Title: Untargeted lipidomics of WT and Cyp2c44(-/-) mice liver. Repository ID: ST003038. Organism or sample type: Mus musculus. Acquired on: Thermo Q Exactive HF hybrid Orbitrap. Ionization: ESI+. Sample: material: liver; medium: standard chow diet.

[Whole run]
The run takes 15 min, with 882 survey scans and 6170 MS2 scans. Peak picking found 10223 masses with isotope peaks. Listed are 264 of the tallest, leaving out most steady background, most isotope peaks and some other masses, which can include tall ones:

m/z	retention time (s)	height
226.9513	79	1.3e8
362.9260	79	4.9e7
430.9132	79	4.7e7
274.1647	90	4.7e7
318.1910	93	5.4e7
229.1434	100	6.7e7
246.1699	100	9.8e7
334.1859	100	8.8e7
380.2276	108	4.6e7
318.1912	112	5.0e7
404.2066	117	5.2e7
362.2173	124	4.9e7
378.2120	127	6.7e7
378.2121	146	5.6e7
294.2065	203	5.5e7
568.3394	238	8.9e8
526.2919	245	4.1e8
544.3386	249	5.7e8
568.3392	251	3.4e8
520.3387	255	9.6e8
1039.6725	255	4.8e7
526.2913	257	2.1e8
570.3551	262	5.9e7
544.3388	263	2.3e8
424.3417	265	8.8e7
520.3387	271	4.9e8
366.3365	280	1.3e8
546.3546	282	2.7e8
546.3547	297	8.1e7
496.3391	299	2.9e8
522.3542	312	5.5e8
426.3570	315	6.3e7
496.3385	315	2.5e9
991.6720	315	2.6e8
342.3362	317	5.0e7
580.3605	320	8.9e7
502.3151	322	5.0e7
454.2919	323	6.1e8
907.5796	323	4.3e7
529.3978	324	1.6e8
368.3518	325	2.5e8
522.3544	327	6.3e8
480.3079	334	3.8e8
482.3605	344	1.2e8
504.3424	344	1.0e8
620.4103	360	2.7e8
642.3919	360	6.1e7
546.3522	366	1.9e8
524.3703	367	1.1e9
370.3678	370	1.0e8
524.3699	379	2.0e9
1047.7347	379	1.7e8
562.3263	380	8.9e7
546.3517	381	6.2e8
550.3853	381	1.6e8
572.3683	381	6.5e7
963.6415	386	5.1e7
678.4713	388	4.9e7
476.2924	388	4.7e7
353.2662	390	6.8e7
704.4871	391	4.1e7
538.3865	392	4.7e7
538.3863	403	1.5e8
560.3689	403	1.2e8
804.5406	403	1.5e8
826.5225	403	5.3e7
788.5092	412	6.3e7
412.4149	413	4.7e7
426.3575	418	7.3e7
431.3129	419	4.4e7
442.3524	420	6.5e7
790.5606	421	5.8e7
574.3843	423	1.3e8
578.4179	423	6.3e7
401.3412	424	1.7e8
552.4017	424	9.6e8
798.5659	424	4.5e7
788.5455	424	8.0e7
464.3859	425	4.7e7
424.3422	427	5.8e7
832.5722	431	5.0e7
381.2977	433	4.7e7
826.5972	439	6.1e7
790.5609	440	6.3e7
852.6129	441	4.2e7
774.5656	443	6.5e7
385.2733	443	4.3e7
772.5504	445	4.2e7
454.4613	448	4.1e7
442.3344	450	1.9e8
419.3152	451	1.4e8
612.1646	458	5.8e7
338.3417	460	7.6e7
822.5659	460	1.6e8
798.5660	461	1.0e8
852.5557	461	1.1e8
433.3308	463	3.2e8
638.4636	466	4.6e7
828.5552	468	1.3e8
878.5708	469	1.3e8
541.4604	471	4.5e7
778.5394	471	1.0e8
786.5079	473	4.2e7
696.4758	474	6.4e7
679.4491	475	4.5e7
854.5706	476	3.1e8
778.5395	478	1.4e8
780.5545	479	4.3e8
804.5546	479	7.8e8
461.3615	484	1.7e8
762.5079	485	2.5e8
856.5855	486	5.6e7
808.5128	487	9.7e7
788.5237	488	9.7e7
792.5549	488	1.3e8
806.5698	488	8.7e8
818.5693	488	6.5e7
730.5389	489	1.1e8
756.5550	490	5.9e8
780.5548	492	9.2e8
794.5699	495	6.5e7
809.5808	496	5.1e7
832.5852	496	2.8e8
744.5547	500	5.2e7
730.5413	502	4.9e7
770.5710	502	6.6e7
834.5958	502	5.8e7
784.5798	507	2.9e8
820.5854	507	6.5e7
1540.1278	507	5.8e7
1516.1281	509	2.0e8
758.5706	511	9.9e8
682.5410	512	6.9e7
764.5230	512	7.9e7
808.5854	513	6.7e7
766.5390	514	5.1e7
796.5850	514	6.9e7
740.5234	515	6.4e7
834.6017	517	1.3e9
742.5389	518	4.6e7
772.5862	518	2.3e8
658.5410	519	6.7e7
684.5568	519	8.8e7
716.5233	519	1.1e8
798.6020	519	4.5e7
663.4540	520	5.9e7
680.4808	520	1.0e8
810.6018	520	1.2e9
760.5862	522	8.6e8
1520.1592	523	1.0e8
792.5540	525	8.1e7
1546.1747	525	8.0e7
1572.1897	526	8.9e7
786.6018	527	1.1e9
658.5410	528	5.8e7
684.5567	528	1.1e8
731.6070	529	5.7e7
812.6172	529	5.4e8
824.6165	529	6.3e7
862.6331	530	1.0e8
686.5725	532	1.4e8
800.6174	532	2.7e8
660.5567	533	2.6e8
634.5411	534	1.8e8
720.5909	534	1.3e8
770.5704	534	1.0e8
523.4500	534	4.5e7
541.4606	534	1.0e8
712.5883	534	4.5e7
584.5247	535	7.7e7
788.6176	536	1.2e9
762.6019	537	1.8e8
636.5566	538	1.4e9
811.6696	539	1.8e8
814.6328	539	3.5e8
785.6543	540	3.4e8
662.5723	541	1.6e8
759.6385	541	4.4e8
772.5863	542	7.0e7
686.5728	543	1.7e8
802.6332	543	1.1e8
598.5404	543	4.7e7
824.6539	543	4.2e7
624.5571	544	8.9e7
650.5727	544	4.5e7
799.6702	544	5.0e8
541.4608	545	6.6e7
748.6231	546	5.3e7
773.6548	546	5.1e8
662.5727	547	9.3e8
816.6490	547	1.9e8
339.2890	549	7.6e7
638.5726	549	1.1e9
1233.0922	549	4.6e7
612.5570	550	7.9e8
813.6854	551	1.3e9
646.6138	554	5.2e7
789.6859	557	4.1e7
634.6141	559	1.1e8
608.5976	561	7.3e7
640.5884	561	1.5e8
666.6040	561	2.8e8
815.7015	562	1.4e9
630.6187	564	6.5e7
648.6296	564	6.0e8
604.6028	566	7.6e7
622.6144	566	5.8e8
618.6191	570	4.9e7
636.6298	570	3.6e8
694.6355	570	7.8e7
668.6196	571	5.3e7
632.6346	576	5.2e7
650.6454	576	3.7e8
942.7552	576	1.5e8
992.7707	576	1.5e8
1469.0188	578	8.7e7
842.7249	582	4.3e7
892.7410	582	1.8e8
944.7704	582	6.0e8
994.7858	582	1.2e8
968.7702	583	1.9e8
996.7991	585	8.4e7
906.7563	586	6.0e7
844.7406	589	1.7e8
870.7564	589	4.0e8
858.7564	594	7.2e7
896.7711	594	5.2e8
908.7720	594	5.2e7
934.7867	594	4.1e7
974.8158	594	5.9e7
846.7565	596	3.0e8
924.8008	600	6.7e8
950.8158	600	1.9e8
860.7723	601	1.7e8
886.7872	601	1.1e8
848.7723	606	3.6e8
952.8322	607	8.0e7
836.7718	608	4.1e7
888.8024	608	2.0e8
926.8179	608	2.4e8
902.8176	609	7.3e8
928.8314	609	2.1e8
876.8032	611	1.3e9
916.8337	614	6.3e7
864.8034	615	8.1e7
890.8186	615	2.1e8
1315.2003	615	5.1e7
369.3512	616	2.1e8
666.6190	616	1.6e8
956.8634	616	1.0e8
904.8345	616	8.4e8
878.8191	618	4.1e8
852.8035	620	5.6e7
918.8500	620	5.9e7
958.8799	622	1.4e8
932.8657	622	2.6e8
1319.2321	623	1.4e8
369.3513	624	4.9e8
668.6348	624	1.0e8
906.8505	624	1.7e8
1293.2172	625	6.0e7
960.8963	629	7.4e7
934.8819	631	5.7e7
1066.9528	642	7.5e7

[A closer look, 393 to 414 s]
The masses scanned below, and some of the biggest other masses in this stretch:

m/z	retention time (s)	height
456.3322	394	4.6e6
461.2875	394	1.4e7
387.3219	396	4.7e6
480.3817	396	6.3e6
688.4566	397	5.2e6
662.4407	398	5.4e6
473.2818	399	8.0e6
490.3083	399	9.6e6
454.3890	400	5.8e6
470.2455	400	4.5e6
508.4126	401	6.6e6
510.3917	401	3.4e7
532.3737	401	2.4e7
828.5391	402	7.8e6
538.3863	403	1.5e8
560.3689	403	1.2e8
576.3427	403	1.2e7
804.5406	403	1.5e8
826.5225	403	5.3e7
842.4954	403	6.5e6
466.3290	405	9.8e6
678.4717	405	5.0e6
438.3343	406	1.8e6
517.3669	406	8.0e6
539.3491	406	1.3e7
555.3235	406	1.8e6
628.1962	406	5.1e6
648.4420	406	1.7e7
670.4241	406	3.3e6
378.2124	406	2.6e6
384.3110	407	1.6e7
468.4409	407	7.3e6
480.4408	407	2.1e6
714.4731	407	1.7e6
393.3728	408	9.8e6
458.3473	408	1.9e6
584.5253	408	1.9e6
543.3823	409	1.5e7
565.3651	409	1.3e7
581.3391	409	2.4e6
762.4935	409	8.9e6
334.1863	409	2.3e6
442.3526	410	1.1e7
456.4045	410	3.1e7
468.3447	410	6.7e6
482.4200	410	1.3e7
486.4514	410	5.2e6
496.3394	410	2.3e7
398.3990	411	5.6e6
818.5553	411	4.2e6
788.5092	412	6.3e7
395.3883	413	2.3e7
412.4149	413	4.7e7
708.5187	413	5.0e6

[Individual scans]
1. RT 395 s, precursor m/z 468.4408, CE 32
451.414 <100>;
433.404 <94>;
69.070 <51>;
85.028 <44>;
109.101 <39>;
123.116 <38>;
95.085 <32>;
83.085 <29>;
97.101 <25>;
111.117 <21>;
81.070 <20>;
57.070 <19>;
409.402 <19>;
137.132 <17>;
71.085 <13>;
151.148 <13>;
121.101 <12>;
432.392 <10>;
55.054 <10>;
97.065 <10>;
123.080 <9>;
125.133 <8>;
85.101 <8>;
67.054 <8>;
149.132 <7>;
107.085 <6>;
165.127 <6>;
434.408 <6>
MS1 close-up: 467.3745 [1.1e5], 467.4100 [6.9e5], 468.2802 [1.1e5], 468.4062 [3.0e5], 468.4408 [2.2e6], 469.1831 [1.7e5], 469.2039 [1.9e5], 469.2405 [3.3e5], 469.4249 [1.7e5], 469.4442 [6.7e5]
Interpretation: Ion formula C29H58NO3+; adduct and structure open.
Annotated peaks:
m/z 55.054 C4H7+
m/z 57.070 C4H9+
m/z 67.054 C5H7+
m/z 69.070 C5H9+
m/z 71.085 C5H11+
m/z 81.070 C6H9+
m/z 83.085 C6H11+
m/z 85.028 C4H5O2+
m/z 85.101 C6H13+
m/z 95.085 C7H11+
m/z 97.065 C6H9O+
m/z 97.101 C7H13+
m/z 107.085 C8H11+
m/z 109.101 C8H13+
m/z 111.117 C8H15+
m/z 125.133 C9H17+
m/z 137.132 C10H17+
m/z 149.132 C11H17+
m/z 151.148 C11H19+
m/z 165.127 C11H17O+
m/z 409.402 C27H53O2+ (C2H5NO lost)
m/z 433.404 C29H53O2+ (H2O + NH3 lost)
m/z 451.414 C29H55O3+ (NH3 lost)

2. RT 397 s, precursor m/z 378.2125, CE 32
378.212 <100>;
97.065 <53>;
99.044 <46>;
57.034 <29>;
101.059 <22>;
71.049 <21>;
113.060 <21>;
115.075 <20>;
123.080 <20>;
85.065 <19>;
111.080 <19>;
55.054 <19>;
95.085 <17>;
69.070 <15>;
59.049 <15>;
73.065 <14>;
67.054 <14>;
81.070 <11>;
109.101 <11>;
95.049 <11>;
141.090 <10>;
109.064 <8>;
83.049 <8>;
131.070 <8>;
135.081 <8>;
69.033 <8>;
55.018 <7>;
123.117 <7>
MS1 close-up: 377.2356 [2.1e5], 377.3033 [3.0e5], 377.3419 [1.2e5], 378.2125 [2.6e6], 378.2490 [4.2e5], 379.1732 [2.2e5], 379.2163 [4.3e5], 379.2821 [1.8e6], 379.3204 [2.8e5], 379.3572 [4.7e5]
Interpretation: Likely formula C17H28O8 ([M+NH4]+, ion C17H32NO8+). A better scan would help confirm this.
Chance of each structure for C17H28O8 [M+NH4]+:
C(OCC(COCC1CO1)(COCC1CO1)COCC1CO1)C1CO1 (0.16)
none of these (0.84)
Annotated peaks:
m/z 55.018 C3H3O+
m/z 55.054 C4H7+
m/z 57.034 C3H5O+
m/z 59.049 C3H7O+
m/z 67.054 C5H7+
m/z 69.033 C4H5O+
m/z 69.070 C5H9+
m/z 71.049 C4H7O+
m/z 73.065 C4H9O+
m/z 81.070 C6H9+
m/z 83.049 C5H7O+
m/z 85.065 C5H9O+
m/z 95.049 C6H7O+
m/z 95.085 C7H11+
m/z 97.065 C6H9O+
m/z 99.044 C5H7O2+
m/z 101.059 C5H9O2+
m/z 109.064 C7H9O+
m/z 109.101 C8H13+
m/z 111.080 C7H11O+
m/z 113.060 C6H9O2+
m/z 115.075 C6H11O2+
m/z 131.070 C6H11O3+
m/z 135.081 C9H11O+
m/z 141.090 C8H13O2+
m/z 378.212 C17H32NO8+ (precursor)

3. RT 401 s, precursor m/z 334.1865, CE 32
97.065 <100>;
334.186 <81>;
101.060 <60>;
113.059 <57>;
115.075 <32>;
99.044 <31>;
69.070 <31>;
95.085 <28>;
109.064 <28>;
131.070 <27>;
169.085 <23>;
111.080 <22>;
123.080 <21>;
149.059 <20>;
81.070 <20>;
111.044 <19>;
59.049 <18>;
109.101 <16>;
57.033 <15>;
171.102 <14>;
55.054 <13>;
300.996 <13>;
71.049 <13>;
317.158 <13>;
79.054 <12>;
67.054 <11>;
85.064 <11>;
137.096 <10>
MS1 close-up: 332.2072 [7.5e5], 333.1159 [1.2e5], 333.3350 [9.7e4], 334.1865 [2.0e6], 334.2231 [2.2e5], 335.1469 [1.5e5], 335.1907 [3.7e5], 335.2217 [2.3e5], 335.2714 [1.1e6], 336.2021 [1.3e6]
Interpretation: Likely formula C15H24O7 ([M+NH4]+, ion C15H28NO7+).
Annotated peaks:
m/z 55.054 C4H7+
m/z 57.033 C3H5O+
m/z 59.049 C3H7O+
m/z 67.054 C5H7+
m/z 69.070 C5H9+
m/z 71.049 C4H7O+
m/z 79.054 C6H7+
m/z 81.070 C6H9+
m/z 85.064 C5H9O+
m/z 95.085 C7H11+
m/z 97.065 C6H9O+
m/z 99.044 C5H7O2+
m/z 101.060 C5H9O2+
m/z 109.064 C7H9O+
m/z 109.101 C8H13+
m/z 111.044 C6H7O2+
m/z 111.080 C7H11O+
m/z 113.059 C6H9O2+
m/z 115.075 C6H11O2+
m/z 131.070 C6H11O3+
m/z 137.096 C9H13O+
m/z 149.059 C9H9O2+
m/z 169.085 C9H13O3+
m/z 171.102 C9H15O3+
m/z 317.158 C15H25O7+ (NH3 lost)
m/z 334.186 C15H28NO7+ (precursor)

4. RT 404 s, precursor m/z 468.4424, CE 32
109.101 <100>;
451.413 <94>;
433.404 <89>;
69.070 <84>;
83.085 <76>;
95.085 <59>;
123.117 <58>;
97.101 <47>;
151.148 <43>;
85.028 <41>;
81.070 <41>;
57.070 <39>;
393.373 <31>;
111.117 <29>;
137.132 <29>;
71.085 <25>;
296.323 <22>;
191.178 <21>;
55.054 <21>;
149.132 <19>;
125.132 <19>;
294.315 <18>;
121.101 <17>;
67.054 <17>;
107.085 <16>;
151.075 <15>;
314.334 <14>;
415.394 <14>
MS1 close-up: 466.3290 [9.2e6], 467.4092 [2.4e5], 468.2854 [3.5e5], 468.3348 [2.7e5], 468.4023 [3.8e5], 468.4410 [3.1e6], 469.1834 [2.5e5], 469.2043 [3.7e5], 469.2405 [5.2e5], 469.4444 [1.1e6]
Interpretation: Ion formula C29H58NO3+; adduct and structure open.
Annotated peaks:
m/z 55.054 C4H7+
m/z 57.070 C4H9+
m/z 67.054 C5H7+
m/z 69.070 C5H9+
m/z 71.085 C5H11+
m/z 81.070 C6H9+
m/z 83.085 C6H11+
m/z 85.028 C4H5O2+
m/z 95.085 C7H11+
m/z 97.101 C7H13+
m/z 107.085 C8H11+
m/z 109.101 C8H13+
m/z 111.117 C8H15+
m/z 125.132 C9H17+
m/z 137.132 C10H17+
m/z 149.132 C11H17+
m/z 151.075 C9H11O2+
m/z 151.148 C11H19+
m/z 191.178 C14H23+
m/z 294.315 C20H40N+
m/z 393.373 C26H49O2+ (C3H9NO lost)
m/z 415.394 C29H51O+ (2 H2O + NH3 lost)
m/z 433.404 C29H53O2+ (H2O + NH3 lost)
m/z 451.413 C29H55O3+ (NH3 lost)

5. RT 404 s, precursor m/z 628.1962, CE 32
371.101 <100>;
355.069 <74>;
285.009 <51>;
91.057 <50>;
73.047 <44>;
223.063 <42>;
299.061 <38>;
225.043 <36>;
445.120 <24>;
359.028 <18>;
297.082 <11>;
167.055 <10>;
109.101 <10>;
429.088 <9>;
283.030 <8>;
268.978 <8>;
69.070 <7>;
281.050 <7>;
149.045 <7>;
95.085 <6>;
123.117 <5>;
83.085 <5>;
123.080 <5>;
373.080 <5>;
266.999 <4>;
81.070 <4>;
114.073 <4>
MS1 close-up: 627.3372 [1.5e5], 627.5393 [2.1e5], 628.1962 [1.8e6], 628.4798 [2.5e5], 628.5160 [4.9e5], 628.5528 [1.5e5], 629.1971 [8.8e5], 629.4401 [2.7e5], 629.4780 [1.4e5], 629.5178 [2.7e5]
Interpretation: Reads as siloxane background ion.

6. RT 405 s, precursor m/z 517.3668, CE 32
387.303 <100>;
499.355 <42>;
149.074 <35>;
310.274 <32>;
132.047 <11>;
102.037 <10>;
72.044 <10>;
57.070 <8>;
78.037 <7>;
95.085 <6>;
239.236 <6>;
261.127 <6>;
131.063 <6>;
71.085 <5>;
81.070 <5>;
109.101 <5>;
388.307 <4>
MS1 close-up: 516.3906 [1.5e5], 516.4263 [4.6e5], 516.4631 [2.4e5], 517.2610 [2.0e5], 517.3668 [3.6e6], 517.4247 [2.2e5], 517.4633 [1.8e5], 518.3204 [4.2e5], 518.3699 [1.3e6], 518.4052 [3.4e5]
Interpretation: Likely formula C27H52N2O5S ([M+H]+, ion C27H53N2O5S+). Likely class: Fatty Acyls.
Chance of each structure for C27H52N2O5S [M+H]+:
CCCCCCCCCCCCCCCC(=O)SCCNC(=O)CCNC(=O)C(O)C(C)(C)CO (in silico) (0.14)
CC(C)CCCCCCCCCCCCC(=O)SCCNC(=O)CCNC(=O)C(O)C(C)(C)CO (in silico) (0.03)
none of these (0.83)
Annotated peaks:
m/z 57.070 C4H9+
m/z 71.085 C5H11+
m/z 72.044 C3H6NO+
m/z 78.037 C2H8NS+
m/z 81.070 C6H9+
m/z 95.085 C7H11+
m/z 102.037 C4H8NS+
m/z 109.101 C8H13+
m/z 131.063 C5H11N2S+
m/z 132.047 C5H10NOS+
m/z 149.074 C5H13N2OS+
m/z 239.236 C16H31O+
m/z 310.274 C19H36NO2+
m/z 387.303 C21H43N2O2S+
m/z 499.355 C27H51N2O4S+ (H2O lost)

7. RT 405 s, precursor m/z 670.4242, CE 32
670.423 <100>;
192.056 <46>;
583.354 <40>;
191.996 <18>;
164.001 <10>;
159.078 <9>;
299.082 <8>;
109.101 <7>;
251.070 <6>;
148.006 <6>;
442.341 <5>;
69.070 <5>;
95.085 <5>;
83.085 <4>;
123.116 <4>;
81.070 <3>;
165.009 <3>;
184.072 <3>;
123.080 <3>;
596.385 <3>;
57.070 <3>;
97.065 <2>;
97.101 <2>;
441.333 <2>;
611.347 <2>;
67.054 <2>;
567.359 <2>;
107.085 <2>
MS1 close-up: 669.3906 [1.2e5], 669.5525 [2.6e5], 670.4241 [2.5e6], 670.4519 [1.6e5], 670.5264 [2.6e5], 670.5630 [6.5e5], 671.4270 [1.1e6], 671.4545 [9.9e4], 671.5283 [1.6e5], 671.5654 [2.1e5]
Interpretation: Low-mass fragments fit 109.101 C8H13+, 95.085 C7H11+, 83.085 C6H11+, 81.070 C6H9+, 69.070 C5H9+, 57.070 C4H9+.

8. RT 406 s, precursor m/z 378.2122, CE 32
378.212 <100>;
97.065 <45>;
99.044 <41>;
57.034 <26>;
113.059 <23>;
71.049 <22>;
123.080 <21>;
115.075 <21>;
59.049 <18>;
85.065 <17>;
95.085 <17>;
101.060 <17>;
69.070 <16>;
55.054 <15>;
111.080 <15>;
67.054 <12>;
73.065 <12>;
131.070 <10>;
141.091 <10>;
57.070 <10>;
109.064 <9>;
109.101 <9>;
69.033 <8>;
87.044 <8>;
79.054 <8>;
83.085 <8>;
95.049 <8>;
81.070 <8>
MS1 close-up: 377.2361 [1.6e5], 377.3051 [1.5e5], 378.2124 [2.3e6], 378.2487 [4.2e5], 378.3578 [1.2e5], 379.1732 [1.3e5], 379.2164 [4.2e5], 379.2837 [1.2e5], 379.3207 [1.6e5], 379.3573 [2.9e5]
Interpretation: Ion formula C17H32NO8+; adduct and structure open.
Chance of each structure for C17H28O8 [M+NH4]+:
C(OCC(COCC1CO1)(COCC1CO1)COCC1CO1)C1CO1 (0.12)
none of these (0.88)
Annotated peaks:
m/z 55.054 C4H7+
m/z 57.034 C3H5O+
m/z 57.070 C4H9+
m/z 59.049 C3H7O+
m/z 67.054 C5H7+
m/z 69.033 C4H5O+
m/z 69.070 C5H9+
m/z 71.049 C4H7O+
m/z 73.065 C4H9O+
m/z 79.054 C6H7+
m/z 81.070 C6H9+
m/z 83.085 C6H11+
m/z 85.065 C5H9O+
m/z 87.044 C4H7O2+
m/z 95.049 C6H7O+
m/z 95.085 C7H11+
m/z 97.065 C6H9O+
m/z 99.044 C5H7O2+
m/z 101.060 C5H9O2+
m/z 109.064 C7H9O+
m/z 109.101 C8H13+
m/z 111.080 C7H11O+
m/z 113.059 C6H9O2+
m/z 115.075 C6H11O2+
m/z 131.070 C6H11O3+
m/z 141.091 C8H13O2+
m/z 378.212 C17H32NO8+ (precursor)

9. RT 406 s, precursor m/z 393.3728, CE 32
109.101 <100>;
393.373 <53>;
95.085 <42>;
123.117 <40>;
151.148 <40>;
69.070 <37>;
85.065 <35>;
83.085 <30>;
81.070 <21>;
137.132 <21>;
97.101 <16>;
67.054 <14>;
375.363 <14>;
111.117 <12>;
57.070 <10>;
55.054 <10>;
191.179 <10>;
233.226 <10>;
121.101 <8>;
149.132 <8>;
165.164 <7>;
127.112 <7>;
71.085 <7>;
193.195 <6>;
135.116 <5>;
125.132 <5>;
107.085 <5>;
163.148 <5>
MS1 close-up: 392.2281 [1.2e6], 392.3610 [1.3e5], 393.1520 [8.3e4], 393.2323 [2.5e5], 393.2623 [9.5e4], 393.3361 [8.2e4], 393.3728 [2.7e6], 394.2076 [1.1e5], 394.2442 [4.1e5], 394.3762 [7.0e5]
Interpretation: Comes out with scan 4, which has this ion among its fragments, so it may be a piece broken off in the ion source. Going by this scan only: Ion formula C26H49O2+; adduct and structure open.
Annotated peaks:
m/z 55.054 C4H7+
m/z 57.070 C4H9+
m/z 67.054 C5H7+
m/z 69.070 C5H9+
m/z 71.085 C5H11+
m/z 81.070 C6H9+
m/z 83.085 C6H11+
m/z 85.065 C5H9O+
m/z 95.085 C7H11+
m/z 97.101 C7H13+
m/z 107.085 C8H11+
m/z 109.101 C8H13+
m/z 111.117 C8H15+
m/z 125.132 C9H17+
m/z 127.112 C8H15O+
m/z 135.116 C10H15+
m/z 137.132 C10H17+
m/z 149.132 C11H17+
m/z 151.148 C11H19+
m/z 163.148 C12H19+
m/z 165.164 C12H21+
m/z 191.179 C14H23+
m/z 193.195 C14H25+
m/z 233.226 C17H29+
m/z 375.363 C26H47O+ (H2O lost)
m/z 393.373 C26H49O2+ (precursor)

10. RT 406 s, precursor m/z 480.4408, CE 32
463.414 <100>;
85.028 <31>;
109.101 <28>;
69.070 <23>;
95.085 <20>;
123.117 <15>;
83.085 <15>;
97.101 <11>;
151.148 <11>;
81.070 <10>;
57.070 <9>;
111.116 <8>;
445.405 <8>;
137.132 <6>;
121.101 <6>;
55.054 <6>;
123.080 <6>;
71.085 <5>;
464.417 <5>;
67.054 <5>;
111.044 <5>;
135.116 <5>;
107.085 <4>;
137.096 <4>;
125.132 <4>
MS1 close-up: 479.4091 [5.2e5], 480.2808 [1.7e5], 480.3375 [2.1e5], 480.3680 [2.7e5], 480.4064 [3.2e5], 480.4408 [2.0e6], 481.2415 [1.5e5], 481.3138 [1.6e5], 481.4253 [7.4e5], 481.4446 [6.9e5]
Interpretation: Ion formula C30H58NO3+; adduct and structure open. Another ion of the same compound would help confirm this.
Annotated peaks:
m/z 55.054 C4H7+
m/z 57.070 C4H9+
m/z 67.054 C5H7+
m/z 69.070 C5H9+
m/z 71.085 C5H11+
m/z 81.070 C6H9+
m/z 83.085 C6H11+
m/z 85.028 C4H5O2+
m/z 95.085 C7H11+
m/z 97.101 C7H13+
m/z 107.085 C8H11+
m/z 109.101 C8H13+
m/z 111.044 C6H7O2+
m/z 111.116 C8H15+
m/z 125.132 C9H17+
m/z 135.116 C10H15+
m/z 137.096 C9H13O+
m/z 137.132 C10H17+
m/z 151.148 C11H19+
m/z 445.405 C30H53O2+ (H2O + NH3 lost)
m/z 463.414 C30H55O3+ (NH3 lost)

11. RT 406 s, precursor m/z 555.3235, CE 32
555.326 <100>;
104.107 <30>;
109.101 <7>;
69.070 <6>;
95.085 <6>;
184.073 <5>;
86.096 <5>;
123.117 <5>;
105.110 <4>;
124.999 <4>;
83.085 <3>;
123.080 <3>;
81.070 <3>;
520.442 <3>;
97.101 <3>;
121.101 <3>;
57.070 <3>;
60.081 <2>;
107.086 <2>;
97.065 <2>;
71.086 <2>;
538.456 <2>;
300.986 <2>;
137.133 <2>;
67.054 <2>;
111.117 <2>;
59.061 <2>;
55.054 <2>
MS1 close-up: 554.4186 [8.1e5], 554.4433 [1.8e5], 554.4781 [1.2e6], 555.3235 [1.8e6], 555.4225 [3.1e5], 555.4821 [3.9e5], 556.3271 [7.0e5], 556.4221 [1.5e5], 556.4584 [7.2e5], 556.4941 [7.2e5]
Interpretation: Comes out with scan 6, and together they fit one molecule, C27H52N2O5S, as [M+H]+ there and [M+K]+ here. That would make the ion C27H52KN2O5S+.
Annotated peaks:
m/z 55.054 C4H7+
m/z 57.070 C4H9+
m/z 59.061 C2H7N2+
m/z 60.081 C3H10N+
m/z 67.054 C5H7+
m/z 69.070 C5H9+
m/z 71.086 C5H11+
m/z 81.070 C6H9+
m/z 83.085 C6H11+
m/z 86.096 C5H12N+
m/z 95.085 C7H11+
m/z 97.065 C6H9O+
m/z 97.101 C7H13+
m/z 104.107 C5H14NO+
m/z 107.086 C8H11+
m/z 109.101 C8H13+
m/z 111.117 C8H15+
m/z 124.999 C4H6KO2+
m/z 137.133 C10H17+
m/z 555.326 C27H52KN2O5S+ (precursor)

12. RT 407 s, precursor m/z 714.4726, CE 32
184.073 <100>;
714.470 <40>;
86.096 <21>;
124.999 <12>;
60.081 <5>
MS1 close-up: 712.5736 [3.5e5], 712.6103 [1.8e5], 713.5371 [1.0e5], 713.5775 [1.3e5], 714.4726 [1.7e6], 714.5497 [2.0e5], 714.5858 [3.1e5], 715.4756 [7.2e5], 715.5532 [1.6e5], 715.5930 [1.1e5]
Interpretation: Ion formula C38H69NO9P+; adduct and structure open. Likely class: Glycerophospholipids.
Annotated peaks:
m/z 60.081 C3H10N+
m/z 86.096 C5H12N+
m/z 124.999 C2H6O4P+
m/z 184.073 C5H15NO4P+
m/z 714.470 C38H69NO9P+ (precursor)

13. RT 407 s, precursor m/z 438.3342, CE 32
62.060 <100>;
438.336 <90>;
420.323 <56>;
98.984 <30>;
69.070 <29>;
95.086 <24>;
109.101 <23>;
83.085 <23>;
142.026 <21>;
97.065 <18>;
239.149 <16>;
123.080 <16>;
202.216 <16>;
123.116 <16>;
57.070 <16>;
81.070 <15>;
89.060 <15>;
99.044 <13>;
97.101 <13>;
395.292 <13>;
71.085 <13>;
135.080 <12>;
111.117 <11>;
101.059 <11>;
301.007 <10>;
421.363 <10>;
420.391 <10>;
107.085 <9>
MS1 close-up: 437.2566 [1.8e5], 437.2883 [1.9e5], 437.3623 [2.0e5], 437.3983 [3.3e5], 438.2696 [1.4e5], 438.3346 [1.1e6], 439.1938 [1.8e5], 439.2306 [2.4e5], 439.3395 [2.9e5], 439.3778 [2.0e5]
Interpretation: Candidate ion formulas, none certain: C27H45NNaO2+ 0.13. Losses from the precursor: H2O to 420.323. Low-mass fragments fit 111.117 C8H15+, 109.101 C8H13+, 107.085 C8H11+, 97.101 C7H13+, 95.086 C7H11+, 89.060 C4H9O2+, 83.085 C6H11+, 81.070 C6H9+, 71.085 C5H11+, 69.070 C5H9+, 62.060 C2H8NO+, 57.070 C4H9+.

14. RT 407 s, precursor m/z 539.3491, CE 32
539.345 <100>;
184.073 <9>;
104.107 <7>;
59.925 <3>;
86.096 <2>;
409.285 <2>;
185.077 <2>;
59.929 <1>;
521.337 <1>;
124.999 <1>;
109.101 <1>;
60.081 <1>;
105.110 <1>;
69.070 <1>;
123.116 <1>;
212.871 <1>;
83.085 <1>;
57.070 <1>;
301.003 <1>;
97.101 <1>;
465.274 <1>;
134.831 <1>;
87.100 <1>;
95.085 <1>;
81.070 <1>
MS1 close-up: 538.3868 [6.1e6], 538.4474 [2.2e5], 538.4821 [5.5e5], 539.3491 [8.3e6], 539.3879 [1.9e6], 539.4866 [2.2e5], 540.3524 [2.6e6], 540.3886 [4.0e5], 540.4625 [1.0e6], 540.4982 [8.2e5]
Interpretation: Comes out with scan 6, and the two masses fit one molecule, C27H52N2O5S, as [M+H]+ there and [M+Na]+ here. From this scan alone: Losses from the precursor: H2O to 521.337. Low-mass fragments fit 109.101 C8H13+, 104.107 C5H14NO+, 97.101 C7H13+, 95.085 C7H11+, 86.096 C5H12N+, 83.085 C6H11+, 81.070 C6H9+, 69.070 C5H9+, 60.081 C3H10N+, 57.070 C4H9+.

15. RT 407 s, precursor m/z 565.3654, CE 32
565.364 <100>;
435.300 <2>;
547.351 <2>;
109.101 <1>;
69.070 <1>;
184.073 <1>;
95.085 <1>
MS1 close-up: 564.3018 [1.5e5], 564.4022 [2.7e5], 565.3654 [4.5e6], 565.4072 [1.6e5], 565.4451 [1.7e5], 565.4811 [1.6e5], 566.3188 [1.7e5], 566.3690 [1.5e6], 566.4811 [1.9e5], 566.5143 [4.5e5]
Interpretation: Likely formula C29H54N2O5S ([M+Na]+, ion C29H54N2NaO5S+). Likely class: Fatty Acyls. Another ion of the same compound would help confirm this.
Annotated peaks:
m/z 69.070 C5H9+
m/z 95.085 C7H11+
m/z 109.101 C8H13+
m/z 547.351 C29H52N2NaO4S+ (H2O lost)
m/z 565.364 C29H54N2NaO5S+ (precursor)

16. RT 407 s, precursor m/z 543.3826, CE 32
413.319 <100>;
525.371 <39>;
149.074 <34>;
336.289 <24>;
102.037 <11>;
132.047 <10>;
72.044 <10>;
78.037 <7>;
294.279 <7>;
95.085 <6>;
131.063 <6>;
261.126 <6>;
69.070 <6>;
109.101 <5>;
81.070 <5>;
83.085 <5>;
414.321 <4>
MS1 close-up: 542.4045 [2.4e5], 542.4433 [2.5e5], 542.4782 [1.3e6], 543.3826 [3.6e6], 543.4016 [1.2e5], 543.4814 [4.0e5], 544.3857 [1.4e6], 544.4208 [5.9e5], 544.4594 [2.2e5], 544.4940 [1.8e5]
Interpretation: Appears at about the same time as scan 15, and together they fit one molecule, C29H54N2O5S, as [M+Na]+ there and [M+H]+ here. So this ion is probably C29H55N2O5S+.
Chance of each structure for C29H54N2O5S [M+H]+:
CCCCCCCCC=CCCCCCCCC(=O)SCCNC(=O)CCNC(=O)C(O)C(C)(C)CO (in silico) (0.17)
none of these (0.83)
Annotated peaks:
m/z 69.070 C5H9+
m/z 72.044 C3H6NO+
m/z 78.037 C2H8NS+
m/z 81.070 C6H9+
m/z 83.085 C6H11+
m/z 95.085 C7H11+
m/z 102.037 C4H8NS+
m/z 109.101 C8H13+
m/z 131.063 C5H11N2S+
m/z 132.047 C5H10NOS+
m/z 149.074 C5H13N2OS+
m/z 294.279 C19H36NO+
m/z 336.289 C21H38NO2+
m/z 413.319 C23H45N2O2S+
m/z 525.371 C29H53N2O4S+ (H2O lost)

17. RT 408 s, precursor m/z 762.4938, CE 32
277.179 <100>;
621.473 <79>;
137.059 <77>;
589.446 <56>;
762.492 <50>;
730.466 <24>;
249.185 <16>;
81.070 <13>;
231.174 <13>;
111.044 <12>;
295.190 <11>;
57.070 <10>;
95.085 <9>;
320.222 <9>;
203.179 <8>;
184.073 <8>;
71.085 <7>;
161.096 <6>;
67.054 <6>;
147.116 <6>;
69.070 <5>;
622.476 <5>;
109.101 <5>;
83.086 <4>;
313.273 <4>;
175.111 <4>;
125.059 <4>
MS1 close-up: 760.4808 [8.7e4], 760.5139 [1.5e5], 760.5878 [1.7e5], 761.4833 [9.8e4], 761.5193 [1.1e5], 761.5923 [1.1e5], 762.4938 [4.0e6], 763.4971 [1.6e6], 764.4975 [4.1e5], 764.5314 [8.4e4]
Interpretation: Losses from the precursor: CH4O to 730.466, C2H8NO4P to 621.473. Low-mass fragments fit 147.116 C11H15+, 95.085 C7H11+, 81.070 C6H9+, 71.085 C5H11+, 69.070 C5H9+, 67.054 C5H7+, 57.070 C4H9+.

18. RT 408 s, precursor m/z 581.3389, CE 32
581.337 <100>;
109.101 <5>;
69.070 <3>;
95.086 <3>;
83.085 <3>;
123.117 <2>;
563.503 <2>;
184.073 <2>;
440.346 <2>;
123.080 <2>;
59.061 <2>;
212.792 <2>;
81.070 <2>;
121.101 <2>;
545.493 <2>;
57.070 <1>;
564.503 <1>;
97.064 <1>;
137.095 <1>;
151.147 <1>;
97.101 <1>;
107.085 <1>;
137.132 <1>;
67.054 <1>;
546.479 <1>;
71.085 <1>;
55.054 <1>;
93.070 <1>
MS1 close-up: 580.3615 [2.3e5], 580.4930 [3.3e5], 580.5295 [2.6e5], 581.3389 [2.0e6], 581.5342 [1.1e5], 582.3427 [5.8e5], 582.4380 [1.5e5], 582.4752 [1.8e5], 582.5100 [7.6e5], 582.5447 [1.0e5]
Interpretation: Appears at about the same time as scan 15, and together they fit one molecule, C29H54N2O5S, as [M+Na]+ there and [M+K]+ here. From this scan alone: Low-mass fragments fit 151.147 C11H19+, 137.132 C10H17+, 109.101 C8H13+, 107.085 C8H11+, 97.101 C7H13+, 95.086 C7H11+, 93.070 C7H9+, 83.085 C6H11+, 81.070 C6H9+, 71.085 C5H11+, 69.070 C5H9+, 67.054 C5H7+, 59.061 C2H7N2+, 57.070 C4H9+, 55.054 C4H7+.

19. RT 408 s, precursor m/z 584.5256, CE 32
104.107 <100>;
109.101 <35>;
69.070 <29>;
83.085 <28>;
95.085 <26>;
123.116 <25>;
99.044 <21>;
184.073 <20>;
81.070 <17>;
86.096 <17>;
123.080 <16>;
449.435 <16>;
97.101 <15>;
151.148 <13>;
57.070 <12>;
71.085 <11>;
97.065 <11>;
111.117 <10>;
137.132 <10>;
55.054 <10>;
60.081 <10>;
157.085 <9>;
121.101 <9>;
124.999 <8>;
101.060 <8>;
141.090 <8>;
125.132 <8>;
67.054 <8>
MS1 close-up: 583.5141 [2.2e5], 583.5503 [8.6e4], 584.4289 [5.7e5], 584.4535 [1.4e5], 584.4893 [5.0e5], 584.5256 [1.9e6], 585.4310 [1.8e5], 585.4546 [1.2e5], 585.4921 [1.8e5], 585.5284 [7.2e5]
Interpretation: Candidate ion formulas, none certain: C35H70NO5+ 0.87. Under C35H70NO5+: peaks explained: 449.435 C30H57O2+, 157.085 C8H13O3+, 151.148 C11H19+, 141.090 C8H13O2+, 137.132 C10H17+, 125.132 C9H17+, 111.117 C8H15+, 109.101 C8H13+, 101.060 C5H9O2+, 99.044 C5H7O2+, 97.101 C7H13+, 97.065 C6H9O+, 95.085 C7H11+, 83.085 C6H11+, 81.070 C6H9+, 71.085 C5H11+, 69.070 C5H9+, 67.054 C5H7+, 57.070 C4H9+, 55.054 C4H7+.

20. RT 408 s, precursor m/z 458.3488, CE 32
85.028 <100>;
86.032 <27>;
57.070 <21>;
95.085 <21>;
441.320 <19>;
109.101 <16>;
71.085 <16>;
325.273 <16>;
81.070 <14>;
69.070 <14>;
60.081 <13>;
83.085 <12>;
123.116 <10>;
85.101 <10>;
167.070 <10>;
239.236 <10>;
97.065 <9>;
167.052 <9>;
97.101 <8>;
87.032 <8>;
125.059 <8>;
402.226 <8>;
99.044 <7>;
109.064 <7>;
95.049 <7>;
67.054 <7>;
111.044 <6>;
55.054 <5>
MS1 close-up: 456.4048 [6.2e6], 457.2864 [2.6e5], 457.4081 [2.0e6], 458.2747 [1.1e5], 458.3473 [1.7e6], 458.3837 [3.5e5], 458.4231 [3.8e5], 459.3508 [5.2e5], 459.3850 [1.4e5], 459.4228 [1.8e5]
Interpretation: Fragments are those of a acylcarnitine. Mass fits CAR 18:1;O2, C25H47NO6, as [M+H]+.
Annotated peaks:
m/z 55.054 C4H7+
m/z 57.070 C4H9+
m/z 60.081 C3H10N+
m/z 67.054 C5H7+
m/z 69.070 C5H9+
m/z 71.085 C5H11+
m/z 81.070 C6H9+
m/z 83.085 C6H11+
m/z 85.028 C4H5O2+
m/z 85.101 C6H13+
m/z 95.049 C6H7O+
m/z 95.085 C7H11+
m/z 97.065 C6H9O+
m/z 97.101 C7H13+
m/z 99.044 C5H7O2+
m/z 109.064 C7H9O+
m/z 109.101 C8H13+
m/z 111.044 C6H7O2+
m/z 125.059 C7H9O2+
m/z 167.070 C9H11O3+
m/z 239.236 C16H31O+
m/z 325.273 C20H37O3+
m/z 441.320 C25H45O6+ (NH3 lost)

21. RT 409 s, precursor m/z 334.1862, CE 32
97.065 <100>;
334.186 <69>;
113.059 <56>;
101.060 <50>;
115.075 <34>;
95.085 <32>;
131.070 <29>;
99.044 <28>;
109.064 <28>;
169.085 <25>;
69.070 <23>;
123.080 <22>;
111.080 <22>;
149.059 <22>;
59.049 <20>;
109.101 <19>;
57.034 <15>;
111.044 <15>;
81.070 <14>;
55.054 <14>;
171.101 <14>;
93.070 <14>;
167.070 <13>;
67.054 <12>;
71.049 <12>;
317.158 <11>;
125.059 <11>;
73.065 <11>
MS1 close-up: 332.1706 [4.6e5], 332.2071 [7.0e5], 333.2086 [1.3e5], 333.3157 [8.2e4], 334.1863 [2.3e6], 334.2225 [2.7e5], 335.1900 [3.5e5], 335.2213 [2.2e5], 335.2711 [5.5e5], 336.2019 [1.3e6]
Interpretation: Likely formula C15H24O7 ([M+NH4]+, ion C15H28NO7+).
Annotated peaks:
m/z 55.054 C4H7+
m/z 57.034 C3H5O+
m/z 59.049 C3H7O+
m/z 67.054 C5H7+
m/z 69.070 C5H9+
m/z 71.049 C4H7O+
m/z 73.065 C4H9O+
m/z 81.070 C6H9+
m/z 93.070 C7H9+
m/z 95.085 C7H11+
m/z 97.065 C6H9O+
m/z 99.044 C5H7O2+
m/z 101.060 C5H9O2+
m/z 109.064 C7H9O+
m/z 109.101 C8H13+
m/z 111.044 C6H7O2+
m/z 111.080 C7H11O+
m/z 113.059 C6H9O2+
m/z 115.075 C6H11O2+
m/z 125.059 C7H9O2+
m/z 131.070 C6H11O3+
m/z 149.059 C9H9O2+
m/z 167.070 C9H11O3+
m/z 169.085 C9H13O3+
m/z 171.101 C9H15O3+
m/z 317.158 C15H25O7+ (NH3 lost)
m/z 334.186 C15H28NO7+ (precursor)

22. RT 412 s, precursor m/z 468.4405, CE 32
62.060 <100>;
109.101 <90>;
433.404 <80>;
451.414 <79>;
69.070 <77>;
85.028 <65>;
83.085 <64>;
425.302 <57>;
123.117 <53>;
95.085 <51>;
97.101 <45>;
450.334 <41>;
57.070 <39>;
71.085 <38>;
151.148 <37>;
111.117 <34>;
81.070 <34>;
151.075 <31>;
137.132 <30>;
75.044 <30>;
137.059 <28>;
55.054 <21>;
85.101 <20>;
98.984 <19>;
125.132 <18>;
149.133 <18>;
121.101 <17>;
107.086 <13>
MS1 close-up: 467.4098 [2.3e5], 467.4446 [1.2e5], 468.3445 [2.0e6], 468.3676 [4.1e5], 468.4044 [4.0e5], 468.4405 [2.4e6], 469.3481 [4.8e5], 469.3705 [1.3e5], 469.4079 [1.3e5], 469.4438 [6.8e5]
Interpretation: Ion formula C29H58NO3+; adduct and structure open.
Annotated peaks:
m/z 55.054 C4H7+
m/z 57.070 C4H9+
m/z 69.070 C5H9+
m/z 71.085 C5H11+
m/z 75.044 C3H7O2+
m/z 81.070 C6H9+
m/z 83.085 C6H11+
m/z 85.028 C4H5O2+
m/z 85.101 C6H13+
m/z 95.085 C7H11+
m/z 97.101 C7H13+
m/z 107.086 C8H11+
m/z 109.101 C8H13+
m/z 111.117 C8H15+
m/z 125.132 C9H17+
m/z 137.059 C8H9O2+
m/z 137.132 C10H17+
m/z 149.133 C11H17+
m/z 151.075 C9H11O2+
m/z 151.148 C11H19+
m/z 433.404 C29H53O2+ (H2O + NH3 lost)
m/z 451.414 C29H55O3+ (NH3 lost)

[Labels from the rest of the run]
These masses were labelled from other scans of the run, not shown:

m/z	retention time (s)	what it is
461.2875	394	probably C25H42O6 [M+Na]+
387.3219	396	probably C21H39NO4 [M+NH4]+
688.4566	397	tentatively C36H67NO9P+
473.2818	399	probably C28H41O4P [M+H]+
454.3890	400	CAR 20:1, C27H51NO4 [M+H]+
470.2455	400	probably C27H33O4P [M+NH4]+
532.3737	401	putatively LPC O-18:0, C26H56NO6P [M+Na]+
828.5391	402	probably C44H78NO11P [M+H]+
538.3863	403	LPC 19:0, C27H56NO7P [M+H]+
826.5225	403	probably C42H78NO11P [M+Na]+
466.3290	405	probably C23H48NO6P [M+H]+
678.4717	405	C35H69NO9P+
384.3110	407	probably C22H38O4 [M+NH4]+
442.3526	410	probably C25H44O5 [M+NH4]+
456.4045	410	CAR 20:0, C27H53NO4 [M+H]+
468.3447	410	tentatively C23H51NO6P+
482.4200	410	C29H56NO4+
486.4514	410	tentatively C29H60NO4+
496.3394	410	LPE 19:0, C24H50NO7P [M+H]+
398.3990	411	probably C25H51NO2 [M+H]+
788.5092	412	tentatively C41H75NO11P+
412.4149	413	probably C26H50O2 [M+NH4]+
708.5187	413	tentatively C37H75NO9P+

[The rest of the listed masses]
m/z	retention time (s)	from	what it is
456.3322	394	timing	probably [M+NH4]+ of the molecule that gives 461.2875 (C25H42O6)
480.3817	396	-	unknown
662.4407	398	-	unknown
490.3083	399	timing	probably [M+NH4]+ of the molecule that gives 473.2818 (C28H41O4P)
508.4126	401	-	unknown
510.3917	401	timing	probably [M+H]+ of the molecule that gives 532.3737 (putatively LPC O-18:0)
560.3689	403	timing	probably [M+Na]+ of the molecule that gives 538.3863 (LPC 19:0)
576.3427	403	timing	probably [M+K]+ of the molecule that gives 538.3863 (LPC 19:0)
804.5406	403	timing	probably [M+H]+ of the molecule that gives 826.5225 (C42H78NO11P)
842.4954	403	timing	probably [M+K]+ of the molecule that gives 826.5225 (C42H78NO11P)
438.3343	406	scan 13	unknown
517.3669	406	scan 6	probably C27H52N2O5S [M+H]+
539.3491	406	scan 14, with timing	probably [M+Na]+ of the molecule that gives 517.3669 (C27H52N2O5S)
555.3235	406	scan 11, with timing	probably [M+K]+ of the molecule that gives 517.3669 (C27H52N2O5S)
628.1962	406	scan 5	probably a siloxane background ion
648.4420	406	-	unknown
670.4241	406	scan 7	unknown
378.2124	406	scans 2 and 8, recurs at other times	probably C17H28O8 [M+NH4]+ (perhaps background, or a peak's tail)
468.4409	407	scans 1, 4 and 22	C29H58NO3+
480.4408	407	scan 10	probably C30H58NO3+
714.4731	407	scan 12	C38H69NO9P+
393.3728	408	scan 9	C26H49O2+
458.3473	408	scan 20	CAR 18:1;O2, C25H47NO6 [M+H]+
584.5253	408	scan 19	unknown
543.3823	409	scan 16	probably C29H54N2O5S [M+H]+
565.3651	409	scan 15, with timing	probably [M+Na]+ of the molecule that gives 543.3823 (C29H54N2O5S)
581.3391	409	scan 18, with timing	probably [M+K]+ of the molecule that gives 543.3823 (C29H54N2O5S)
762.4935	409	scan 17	unknown
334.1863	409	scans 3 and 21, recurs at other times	probably C15H24O7 [M+NH4]+ (perhaps background, or a peak's tail)
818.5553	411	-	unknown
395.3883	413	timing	probably [M+H]+ of the molecule that gives 412.4149 (C26H50O2)

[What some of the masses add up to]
- At 394 s, 2 masses probably come from one molecule, C25H42O6: 461.2875 [M+Na]+ and 456.3322 [M+NH4]+.
- At 399 s, 2 masses probably come from one molecule, C28H41O4P: 473.2818 [M+H]+ and 490.3083 [M+NH4]+.
- At 401 s, 2 masses probably come from one molecule, putatively LPC O-18:0 (C26H56NO6P): 532.3737 [M+Na]+ and 510.3917 [M+H]+.
- At 403 s, 3 masses probably come from one molecule, LPC 19:0 (C27H56NO7P): 538.3863 [M+H]+, 560.3689 [M+Na]+ and 576.3427 [M+K]+.
- At 403 s, 3 masses probably come from one molecule, C42H78NO11P: 826.5225 [M+Na]+, 804.5406 [M+H]+ and 842.4954 [M+K]+.
- At 406 s, 3 masses probably come from one molecule, C27H52N2O5S: 517.3669 [M+H]+, 539.3491 [M+Na]+ and 555.3235 [M+K]+.
- At 409 s, 3 masses probably come from one molecule, C29H54N2O5S: 543.3823 [M+H]+, 565.3651 [M+Na]+ and 581.3391 [M+K]+.
- At 413 s, 2 masses probably come from one molecule, C26H50O2: 412.4149 [M+NH4]+ and 395.3883 [M+H]+.